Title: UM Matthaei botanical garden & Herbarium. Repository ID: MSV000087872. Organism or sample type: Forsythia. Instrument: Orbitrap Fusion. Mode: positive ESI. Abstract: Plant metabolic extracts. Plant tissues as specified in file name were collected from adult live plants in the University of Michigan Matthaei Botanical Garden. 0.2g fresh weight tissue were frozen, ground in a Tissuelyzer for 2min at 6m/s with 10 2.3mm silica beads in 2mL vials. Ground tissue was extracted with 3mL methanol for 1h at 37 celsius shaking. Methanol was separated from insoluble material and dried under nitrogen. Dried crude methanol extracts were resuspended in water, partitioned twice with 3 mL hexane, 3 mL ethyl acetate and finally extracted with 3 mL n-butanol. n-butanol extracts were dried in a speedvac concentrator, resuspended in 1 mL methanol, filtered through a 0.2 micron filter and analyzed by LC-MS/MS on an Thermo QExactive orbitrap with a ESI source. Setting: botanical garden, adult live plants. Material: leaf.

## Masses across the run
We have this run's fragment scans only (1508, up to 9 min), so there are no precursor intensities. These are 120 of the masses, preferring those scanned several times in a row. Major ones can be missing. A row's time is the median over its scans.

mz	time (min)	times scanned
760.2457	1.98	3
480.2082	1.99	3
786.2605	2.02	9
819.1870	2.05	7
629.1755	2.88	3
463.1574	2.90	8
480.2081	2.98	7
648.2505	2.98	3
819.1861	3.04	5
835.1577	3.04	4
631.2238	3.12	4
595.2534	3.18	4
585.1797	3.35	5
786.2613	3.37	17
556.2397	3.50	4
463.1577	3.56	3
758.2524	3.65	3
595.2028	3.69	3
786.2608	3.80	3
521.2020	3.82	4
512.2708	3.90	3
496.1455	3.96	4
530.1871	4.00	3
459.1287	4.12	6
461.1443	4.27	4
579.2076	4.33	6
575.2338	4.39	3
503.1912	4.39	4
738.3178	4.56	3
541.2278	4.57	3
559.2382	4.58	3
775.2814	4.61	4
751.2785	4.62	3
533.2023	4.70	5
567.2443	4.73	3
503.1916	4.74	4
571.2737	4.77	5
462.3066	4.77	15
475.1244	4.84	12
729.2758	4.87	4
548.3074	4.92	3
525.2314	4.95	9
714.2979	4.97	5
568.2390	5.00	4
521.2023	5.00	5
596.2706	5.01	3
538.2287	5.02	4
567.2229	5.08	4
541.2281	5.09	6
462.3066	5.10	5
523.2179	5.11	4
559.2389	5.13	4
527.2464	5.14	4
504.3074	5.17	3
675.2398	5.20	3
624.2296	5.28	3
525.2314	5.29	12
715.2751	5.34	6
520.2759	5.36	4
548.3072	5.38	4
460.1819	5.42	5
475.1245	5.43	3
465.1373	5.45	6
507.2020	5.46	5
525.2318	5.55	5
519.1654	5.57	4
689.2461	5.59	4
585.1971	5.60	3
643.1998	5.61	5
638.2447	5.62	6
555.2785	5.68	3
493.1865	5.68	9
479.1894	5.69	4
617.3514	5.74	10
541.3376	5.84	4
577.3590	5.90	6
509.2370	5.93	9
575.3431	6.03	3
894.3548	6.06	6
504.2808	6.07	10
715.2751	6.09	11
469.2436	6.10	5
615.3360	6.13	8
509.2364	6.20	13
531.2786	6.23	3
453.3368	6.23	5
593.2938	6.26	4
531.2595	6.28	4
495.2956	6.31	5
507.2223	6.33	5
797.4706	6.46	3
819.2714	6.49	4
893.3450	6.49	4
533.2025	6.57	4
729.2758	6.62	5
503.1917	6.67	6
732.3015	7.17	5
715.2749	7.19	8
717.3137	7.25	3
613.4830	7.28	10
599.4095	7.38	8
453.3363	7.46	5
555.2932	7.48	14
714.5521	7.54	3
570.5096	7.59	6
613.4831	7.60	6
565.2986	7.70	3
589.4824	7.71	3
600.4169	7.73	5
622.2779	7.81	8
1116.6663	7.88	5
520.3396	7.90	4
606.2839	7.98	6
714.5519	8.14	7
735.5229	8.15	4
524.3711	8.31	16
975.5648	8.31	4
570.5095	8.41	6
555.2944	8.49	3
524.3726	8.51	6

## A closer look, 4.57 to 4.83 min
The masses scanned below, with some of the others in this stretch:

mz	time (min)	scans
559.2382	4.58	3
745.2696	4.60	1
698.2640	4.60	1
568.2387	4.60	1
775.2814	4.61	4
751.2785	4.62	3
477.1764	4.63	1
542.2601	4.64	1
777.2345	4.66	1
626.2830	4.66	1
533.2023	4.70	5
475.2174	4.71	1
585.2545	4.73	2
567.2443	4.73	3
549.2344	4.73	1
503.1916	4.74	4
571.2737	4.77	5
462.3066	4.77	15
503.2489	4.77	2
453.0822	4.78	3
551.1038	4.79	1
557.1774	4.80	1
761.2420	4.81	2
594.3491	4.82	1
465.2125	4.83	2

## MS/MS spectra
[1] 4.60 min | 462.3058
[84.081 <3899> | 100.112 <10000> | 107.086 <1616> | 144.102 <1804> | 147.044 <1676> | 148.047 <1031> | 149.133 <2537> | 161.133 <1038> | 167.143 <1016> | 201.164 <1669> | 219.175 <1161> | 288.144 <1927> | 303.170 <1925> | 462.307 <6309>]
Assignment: Ion formula probably C23H44NO8+. This scan alone may not settle the call. Estimated probability 0.82.

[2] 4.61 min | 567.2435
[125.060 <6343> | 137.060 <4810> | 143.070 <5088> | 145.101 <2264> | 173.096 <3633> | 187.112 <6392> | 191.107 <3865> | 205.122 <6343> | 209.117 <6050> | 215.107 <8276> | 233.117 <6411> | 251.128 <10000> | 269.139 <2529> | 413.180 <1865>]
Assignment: Assigned product ions: 251.128 C14H19O4+, 233.117 C14H17O3+, 215.107 C14H15O2+, 205.122 C13H17O2+, 187.112 C13H15O+, 125.060 C7H9O2+. Ion C28H39O12+, likely [M+H]+ of C28H38O12; structure open. Estimated probability 0.85.

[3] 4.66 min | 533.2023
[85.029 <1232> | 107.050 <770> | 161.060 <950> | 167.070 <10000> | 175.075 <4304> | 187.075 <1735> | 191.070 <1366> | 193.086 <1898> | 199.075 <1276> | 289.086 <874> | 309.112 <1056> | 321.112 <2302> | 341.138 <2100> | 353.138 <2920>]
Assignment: Fragment formulas: 353.138 C21H21O5+, 175.075 C11H11O2+, 167.070 C9H11O3+. [M+H-H2O]+ of C27H34O12; a weak lead is COc1cc(C2Oc3c(OC)cc(C=CCO)cc3C2COC2OC(CO)C(O)C(O)C2O)cc(OC)c1O or something close to it. Estimated probability 0.52. Likely class: 2-arylbenzofuran flavonoids.

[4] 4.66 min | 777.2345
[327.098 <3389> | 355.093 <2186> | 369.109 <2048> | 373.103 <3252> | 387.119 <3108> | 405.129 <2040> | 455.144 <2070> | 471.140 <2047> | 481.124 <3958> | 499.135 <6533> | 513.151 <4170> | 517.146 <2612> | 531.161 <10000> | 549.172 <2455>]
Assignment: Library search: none. No formula scored well.

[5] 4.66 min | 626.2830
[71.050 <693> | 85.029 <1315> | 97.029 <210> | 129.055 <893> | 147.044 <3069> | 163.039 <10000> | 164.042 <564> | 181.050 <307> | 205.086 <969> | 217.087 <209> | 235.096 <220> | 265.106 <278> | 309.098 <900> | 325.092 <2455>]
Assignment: Ion formula probably C30H44NO13+. This scan alone may not settle the call. Estimated probability 0.75.

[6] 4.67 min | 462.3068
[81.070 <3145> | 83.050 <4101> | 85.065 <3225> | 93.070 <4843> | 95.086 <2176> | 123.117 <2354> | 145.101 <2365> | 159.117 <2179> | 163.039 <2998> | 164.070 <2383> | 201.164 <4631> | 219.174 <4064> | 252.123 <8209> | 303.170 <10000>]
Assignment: Assigned product ions: 252.123 C13H18NO4+, 201.164 C15H21+, 93.070 C7H9+, 83.050 C5H7O+. Composition C23H44NO8+; not identified further. Estimated probability 0.99.

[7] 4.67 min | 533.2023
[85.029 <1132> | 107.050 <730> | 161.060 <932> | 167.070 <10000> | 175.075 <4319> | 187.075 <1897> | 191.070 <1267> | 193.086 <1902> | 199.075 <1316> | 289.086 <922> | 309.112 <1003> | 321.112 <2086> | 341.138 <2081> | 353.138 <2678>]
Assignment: Fragments: 353.138 C21H21O5+, 175.075 C11H11O2+, 167.070 C9H11O3+. [M+H-H2O]+ of C27H34O12; a weak lead is COc1cc(C2Oc3c(OC)cc(C=CCO)cc3C2COC2OC(CO)C(O)C(O)C2O)cc(OC)c1O or something close to it. Estimated probability 0.52.

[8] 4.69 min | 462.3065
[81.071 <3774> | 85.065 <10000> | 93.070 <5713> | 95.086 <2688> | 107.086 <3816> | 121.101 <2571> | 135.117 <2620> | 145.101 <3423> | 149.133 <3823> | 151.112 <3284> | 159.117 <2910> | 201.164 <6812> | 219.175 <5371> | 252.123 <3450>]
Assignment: Composition C23H44NO8+; not identified further. This scan alone may not settle the call. Estimated probability 0.92.

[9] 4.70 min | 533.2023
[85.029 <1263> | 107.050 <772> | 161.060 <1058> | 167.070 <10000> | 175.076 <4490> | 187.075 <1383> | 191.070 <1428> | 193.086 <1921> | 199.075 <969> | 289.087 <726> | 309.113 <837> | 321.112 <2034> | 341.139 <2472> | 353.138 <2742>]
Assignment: Fragments: 353.138 C21H21O5+, 175.076 C11H11O2+, 167.070 C9H11O3+. [M+H-H2O]+ of C27H34O12; a weak lead is COc1cc(C2Oc3c(OC)cc(C=CCO)cc3C2COC2OC(CO)C(O)C(O)C2O)cc(OC)c1O or something close to it. Estimated probability 0.52. Likely class: 2-arylbenzofuran flavonoids.

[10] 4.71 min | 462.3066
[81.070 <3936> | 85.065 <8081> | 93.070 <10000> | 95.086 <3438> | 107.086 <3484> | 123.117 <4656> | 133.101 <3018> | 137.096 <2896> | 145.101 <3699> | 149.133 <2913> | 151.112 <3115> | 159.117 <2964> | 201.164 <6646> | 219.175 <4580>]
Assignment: Assigned ions: 201.164 C15H21+, 93.070 C7H9+, 85.065 C5H9O+. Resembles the [M+NH4]+ spectrum of a known compound (CC(CCOC(=O)CCC(=O)O)CCC1(C)C(C)CCC2(C)C1CC(O)C(O)C2(C)O, m/z 460.3269); the precursor differs by +O -CH2. Formula C23H40O8, [M+NH4]+. Treat the relationship as a lead only.

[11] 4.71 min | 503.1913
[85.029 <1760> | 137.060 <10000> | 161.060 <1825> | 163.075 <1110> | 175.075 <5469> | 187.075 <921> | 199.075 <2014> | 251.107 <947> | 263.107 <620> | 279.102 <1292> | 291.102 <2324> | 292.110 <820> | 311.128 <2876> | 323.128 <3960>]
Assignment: Peaks explained: 323.128 C20H19O4+, 311.128 C19H19O4+, 291.102 C19H15O3+, 199.075 C13H11O2+, 175.075 C11H11O2+, 137.060 C8H9O2+. Composition C26H31O10+; not identified further. Estimated probability 1.00.

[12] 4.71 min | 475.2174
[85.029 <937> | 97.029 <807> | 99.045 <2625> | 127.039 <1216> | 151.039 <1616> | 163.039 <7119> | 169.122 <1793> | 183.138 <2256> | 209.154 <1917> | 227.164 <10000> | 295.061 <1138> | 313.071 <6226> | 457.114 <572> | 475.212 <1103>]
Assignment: Ion C22H35O11+, likely [M+H]+ of C22H34O11; structure open. This scan alone may not settle the call. Estimated probability 0.74.

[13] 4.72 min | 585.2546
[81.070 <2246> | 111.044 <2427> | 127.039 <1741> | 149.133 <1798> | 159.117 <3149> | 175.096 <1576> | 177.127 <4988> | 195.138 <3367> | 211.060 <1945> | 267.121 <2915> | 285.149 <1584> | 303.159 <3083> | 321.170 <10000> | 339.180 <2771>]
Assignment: Assigned product ions: 321.170 C18H25O5+, 195.138 C12H19O2+, 177.127 C12H17O+, 159.117 C12H15+. Composition C28H41O13+; not identified further. Estimated probability 0.96.

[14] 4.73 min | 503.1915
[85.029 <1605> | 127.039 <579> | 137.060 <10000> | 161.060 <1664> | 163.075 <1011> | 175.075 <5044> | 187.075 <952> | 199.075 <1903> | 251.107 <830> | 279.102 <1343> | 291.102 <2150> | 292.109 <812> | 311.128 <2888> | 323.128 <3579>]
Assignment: Fragment formulas: 323.128 C20H19O4+, 311.128 C19H19O4+, 291.102 C19H15O3+, 199.075 C13H11O2+, 175.075 C11H11O2+, 137.060 C8H9O2+. Composition C26H31O10+; not identified further. Estimated probability 1.00.

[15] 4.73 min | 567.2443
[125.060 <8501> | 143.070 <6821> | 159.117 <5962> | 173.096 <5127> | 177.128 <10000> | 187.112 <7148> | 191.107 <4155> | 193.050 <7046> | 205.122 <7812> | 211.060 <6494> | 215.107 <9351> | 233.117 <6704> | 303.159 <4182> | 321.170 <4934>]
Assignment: Peaks explained: 215.107 C14H15O2+, 205.122 C13H17O2+, 193.050 C10H9O4+, 187.112 C13H15O+, 177.128 C12H17O+, 125.060 C7H9O2+. Composition C28H39O12+; not identified further. Estimated probability 0.99.

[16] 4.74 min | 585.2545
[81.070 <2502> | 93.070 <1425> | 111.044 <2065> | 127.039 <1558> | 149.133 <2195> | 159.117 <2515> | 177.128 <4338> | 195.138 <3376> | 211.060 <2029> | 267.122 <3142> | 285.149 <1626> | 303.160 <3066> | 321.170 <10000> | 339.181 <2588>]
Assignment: Composition C28H41O13+; not identified further. Estimated probability 0.96.

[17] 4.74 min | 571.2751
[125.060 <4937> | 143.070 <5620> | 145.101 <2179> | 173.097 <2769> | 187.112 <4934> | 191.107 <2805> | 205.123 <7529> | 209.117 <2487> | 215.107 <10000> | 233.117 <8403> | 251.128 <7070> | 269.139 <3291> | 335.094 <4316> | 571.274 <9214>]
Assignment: Assigned product ions: 233.117 C14H17O3+, 215.107 C14H15O2+. Composition C28H43O12+; not identified further. Estimated probability 0.97.

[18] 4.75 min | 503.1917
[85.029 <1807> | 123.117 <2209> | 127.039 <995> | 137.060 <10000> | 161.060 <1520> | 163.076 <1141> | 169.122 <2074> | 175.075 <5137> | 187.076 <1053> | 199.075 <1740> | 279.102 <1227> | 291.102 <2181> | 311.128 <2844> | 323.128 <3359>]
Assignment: Fragments: 323.128 C20H19O4+, 175.075 C11H11O2+, 137.060 C8H9O2+. Composition C26H31O10+; not identified further. Estimated probability 1.00.

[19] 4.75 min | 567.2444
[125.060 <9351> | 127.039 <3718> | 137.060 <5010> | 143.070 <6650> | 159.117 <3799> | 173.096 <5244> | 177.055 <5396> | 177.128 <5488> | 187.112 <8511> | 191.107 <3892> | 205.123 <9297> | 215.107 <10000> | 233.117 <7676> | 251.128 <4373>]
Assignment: Assigned ions: 215.107 C14H15O2+, 125.060 C7H9O2+. Composition C28H39O12+; not identified further. Estimated probability 0.99.

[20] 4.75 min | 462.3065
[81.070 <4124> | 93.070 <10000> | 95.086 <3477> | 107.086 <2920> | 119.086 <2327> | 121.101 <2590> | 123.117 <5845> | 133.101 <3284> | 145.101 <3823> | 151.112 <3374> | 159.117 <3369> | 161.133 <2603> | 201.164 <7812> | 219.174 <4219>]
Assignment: Fragments: 201.164 C15H21+, 145.101 C11H13+, 123.117 C9H15+, 95.086 C7H11+, 93.070 C7H9+, 81.070 C6H9+. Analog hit: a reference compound | CC(CCOC(=O)CCC(=O)O)CCC1(C)C(C)CCC2(C)C1CC(O)C(O)C2(C)O | [M+NH4]+ | delta +1.9793 | +O -CH2. That gives C23H40O8 ([M+NH4]+). The link is tentative.

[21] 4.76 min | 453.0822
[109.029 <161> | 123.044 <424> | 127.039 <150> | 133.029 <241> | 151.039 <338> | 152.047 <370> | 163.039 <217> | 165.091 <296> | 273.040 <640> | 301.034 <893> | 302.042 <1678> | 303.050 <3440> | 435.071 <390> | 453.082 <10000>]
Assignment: Assigned ions: 303.050 C15H11O7+, 301.034 C15H9O7+, 273.040 C14H9O6+. Composition C23H17O10+; not identified further. Estimated probability 0.97.

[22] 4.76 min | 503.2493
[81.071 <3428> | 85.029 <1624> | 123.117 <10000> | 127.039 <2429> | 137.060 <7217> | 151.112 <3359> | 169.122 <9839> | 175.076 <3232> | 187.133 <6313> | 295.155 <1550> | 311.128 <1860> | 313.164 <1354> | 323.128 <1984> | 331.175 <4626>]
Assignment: Fragment formulas: 187.133 C10H19O3+, 169.122 C10H17O2+, 137.060 C8H9O2+, 123.117 C9H15+. Ion C24H39O11+, likely [M+H]+ of C24H38O11; structure open. Estimated probability 0.79.

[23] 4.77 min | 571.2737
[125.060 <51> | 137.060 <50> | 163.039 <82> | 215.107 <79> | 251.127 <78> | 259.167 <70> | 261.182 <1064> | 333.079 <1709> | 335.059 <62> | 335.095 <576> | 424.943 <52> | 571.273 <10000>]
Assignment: Assigned product ions: 335.095 C11H20NaO10+, 333.079 C11H18NaO10+, 261.182 C15H26NaO2+. Ion C26H44NaO12+, likely [M+Na]+ of C26H44O12; structure open. Estimated probability 0.96.

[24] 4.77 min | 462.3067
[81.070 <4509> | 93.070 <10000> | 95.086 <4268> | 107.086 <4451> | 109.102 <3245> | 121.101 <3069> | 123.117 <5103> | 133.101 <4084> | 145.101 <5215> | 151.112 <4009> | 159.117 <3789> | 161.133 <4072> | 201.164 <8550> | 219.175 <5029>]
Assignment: Fragment formulas: 201.164 C15H21+, 93.070 C7H9+. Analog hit: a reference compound | CC(CCOC(=O)CCC(=O)O)CCC1(C)C(C)CCC2(C)C1CC(O)C(O)C2(C)O | [M+NH4]+ | delta +1.9793 | +O -CH2. That gives C23H40O8 ([M+NH4]+). Treat the relationship as a lead only.

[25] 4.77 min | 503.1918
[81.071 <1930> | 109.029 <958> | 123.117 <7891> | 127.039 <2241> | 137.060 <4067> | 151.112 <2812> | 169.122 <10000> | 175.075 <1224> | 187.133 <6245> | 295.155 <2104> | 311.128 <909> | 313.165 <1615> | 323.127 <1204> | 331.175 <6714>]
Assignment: Fragments: 187.133 C10H19O3+, 169.122 C10H17O2+, 151.112 C10H15O+, 137.060 C8H9O2+, 127.039 C6H7O3+, 123.117 C9H15+. Ion formula probably C26H31O10+. Estimated probability 0.77.

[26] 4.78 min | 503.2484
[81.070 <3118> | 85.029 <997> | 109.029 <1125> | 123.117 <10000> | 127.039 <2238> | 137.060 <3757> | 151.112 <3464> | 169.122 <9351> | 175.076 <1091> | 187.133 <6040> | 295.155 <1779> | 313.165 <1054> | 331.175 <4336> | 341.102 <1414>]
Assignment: Fragment formulas: 187.133 C10H19O3+, 169.122 C10H17O2+, 123.117 C9H15+. Ion C24H39O11+, likely [M+H]+ of C24H38O11; structure open. Estimated probability 0.79.

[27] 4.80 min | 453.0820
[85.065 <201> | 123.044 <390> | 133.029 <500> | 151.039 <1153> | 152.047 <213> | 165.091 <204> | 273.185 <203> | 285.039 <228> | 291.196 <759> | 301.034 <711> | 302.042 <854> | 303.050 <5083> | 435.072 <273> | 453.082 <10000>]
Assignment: Fragments: 303.050 C15H11O7+, 151.039 C8H7O3+. Composition C23H17O10+; not identified further. Estimated probability 0.97.

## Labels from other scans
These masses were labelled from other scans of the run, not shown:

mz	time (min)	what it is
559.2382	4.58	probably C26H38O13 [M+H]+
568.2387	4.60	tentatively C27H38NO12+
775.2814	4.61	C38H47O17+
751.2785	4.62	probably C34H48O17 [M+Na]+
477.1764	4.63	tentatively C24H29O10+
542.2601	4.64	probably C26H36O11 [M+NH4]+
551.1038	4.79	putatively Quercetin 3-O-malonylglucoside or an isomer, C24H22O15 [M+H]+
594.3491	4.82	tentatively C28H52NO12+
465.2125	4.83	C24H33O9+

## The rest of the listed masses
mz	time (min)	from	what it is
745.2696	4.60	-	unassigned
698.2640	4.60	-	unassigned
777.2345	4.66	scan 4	unassigned
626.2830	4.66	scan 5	tentatively C30H44NO13+
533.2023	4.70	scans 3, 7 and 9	tentatively COc1cc(C2Oc3c(OC)cc(C=CCO)cc3C2COC2OC(CO)C(O)C(O)C2O)cc(OC)c1O or an isomer, C27H34O12 [M+H-H2O]+
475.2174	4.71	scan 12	probably C22H34O11 [M+H]+
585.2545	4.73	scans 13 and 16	C28H41O13+
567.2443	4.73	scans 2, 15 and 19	probably C28H38O12 [M+H]+
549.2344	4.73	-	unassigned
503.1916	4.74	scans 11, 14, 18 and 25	C26H31O10+
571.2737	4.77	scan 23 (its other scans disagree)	probably C26H44O12 [M+Na]+
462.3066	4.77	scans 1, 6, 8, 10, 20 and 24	probably C23H40O8 [M+NH4]+
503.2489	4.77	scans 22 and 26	probably C24H38O11 [M+H]+
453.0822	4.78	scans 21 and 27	C23H17O10+
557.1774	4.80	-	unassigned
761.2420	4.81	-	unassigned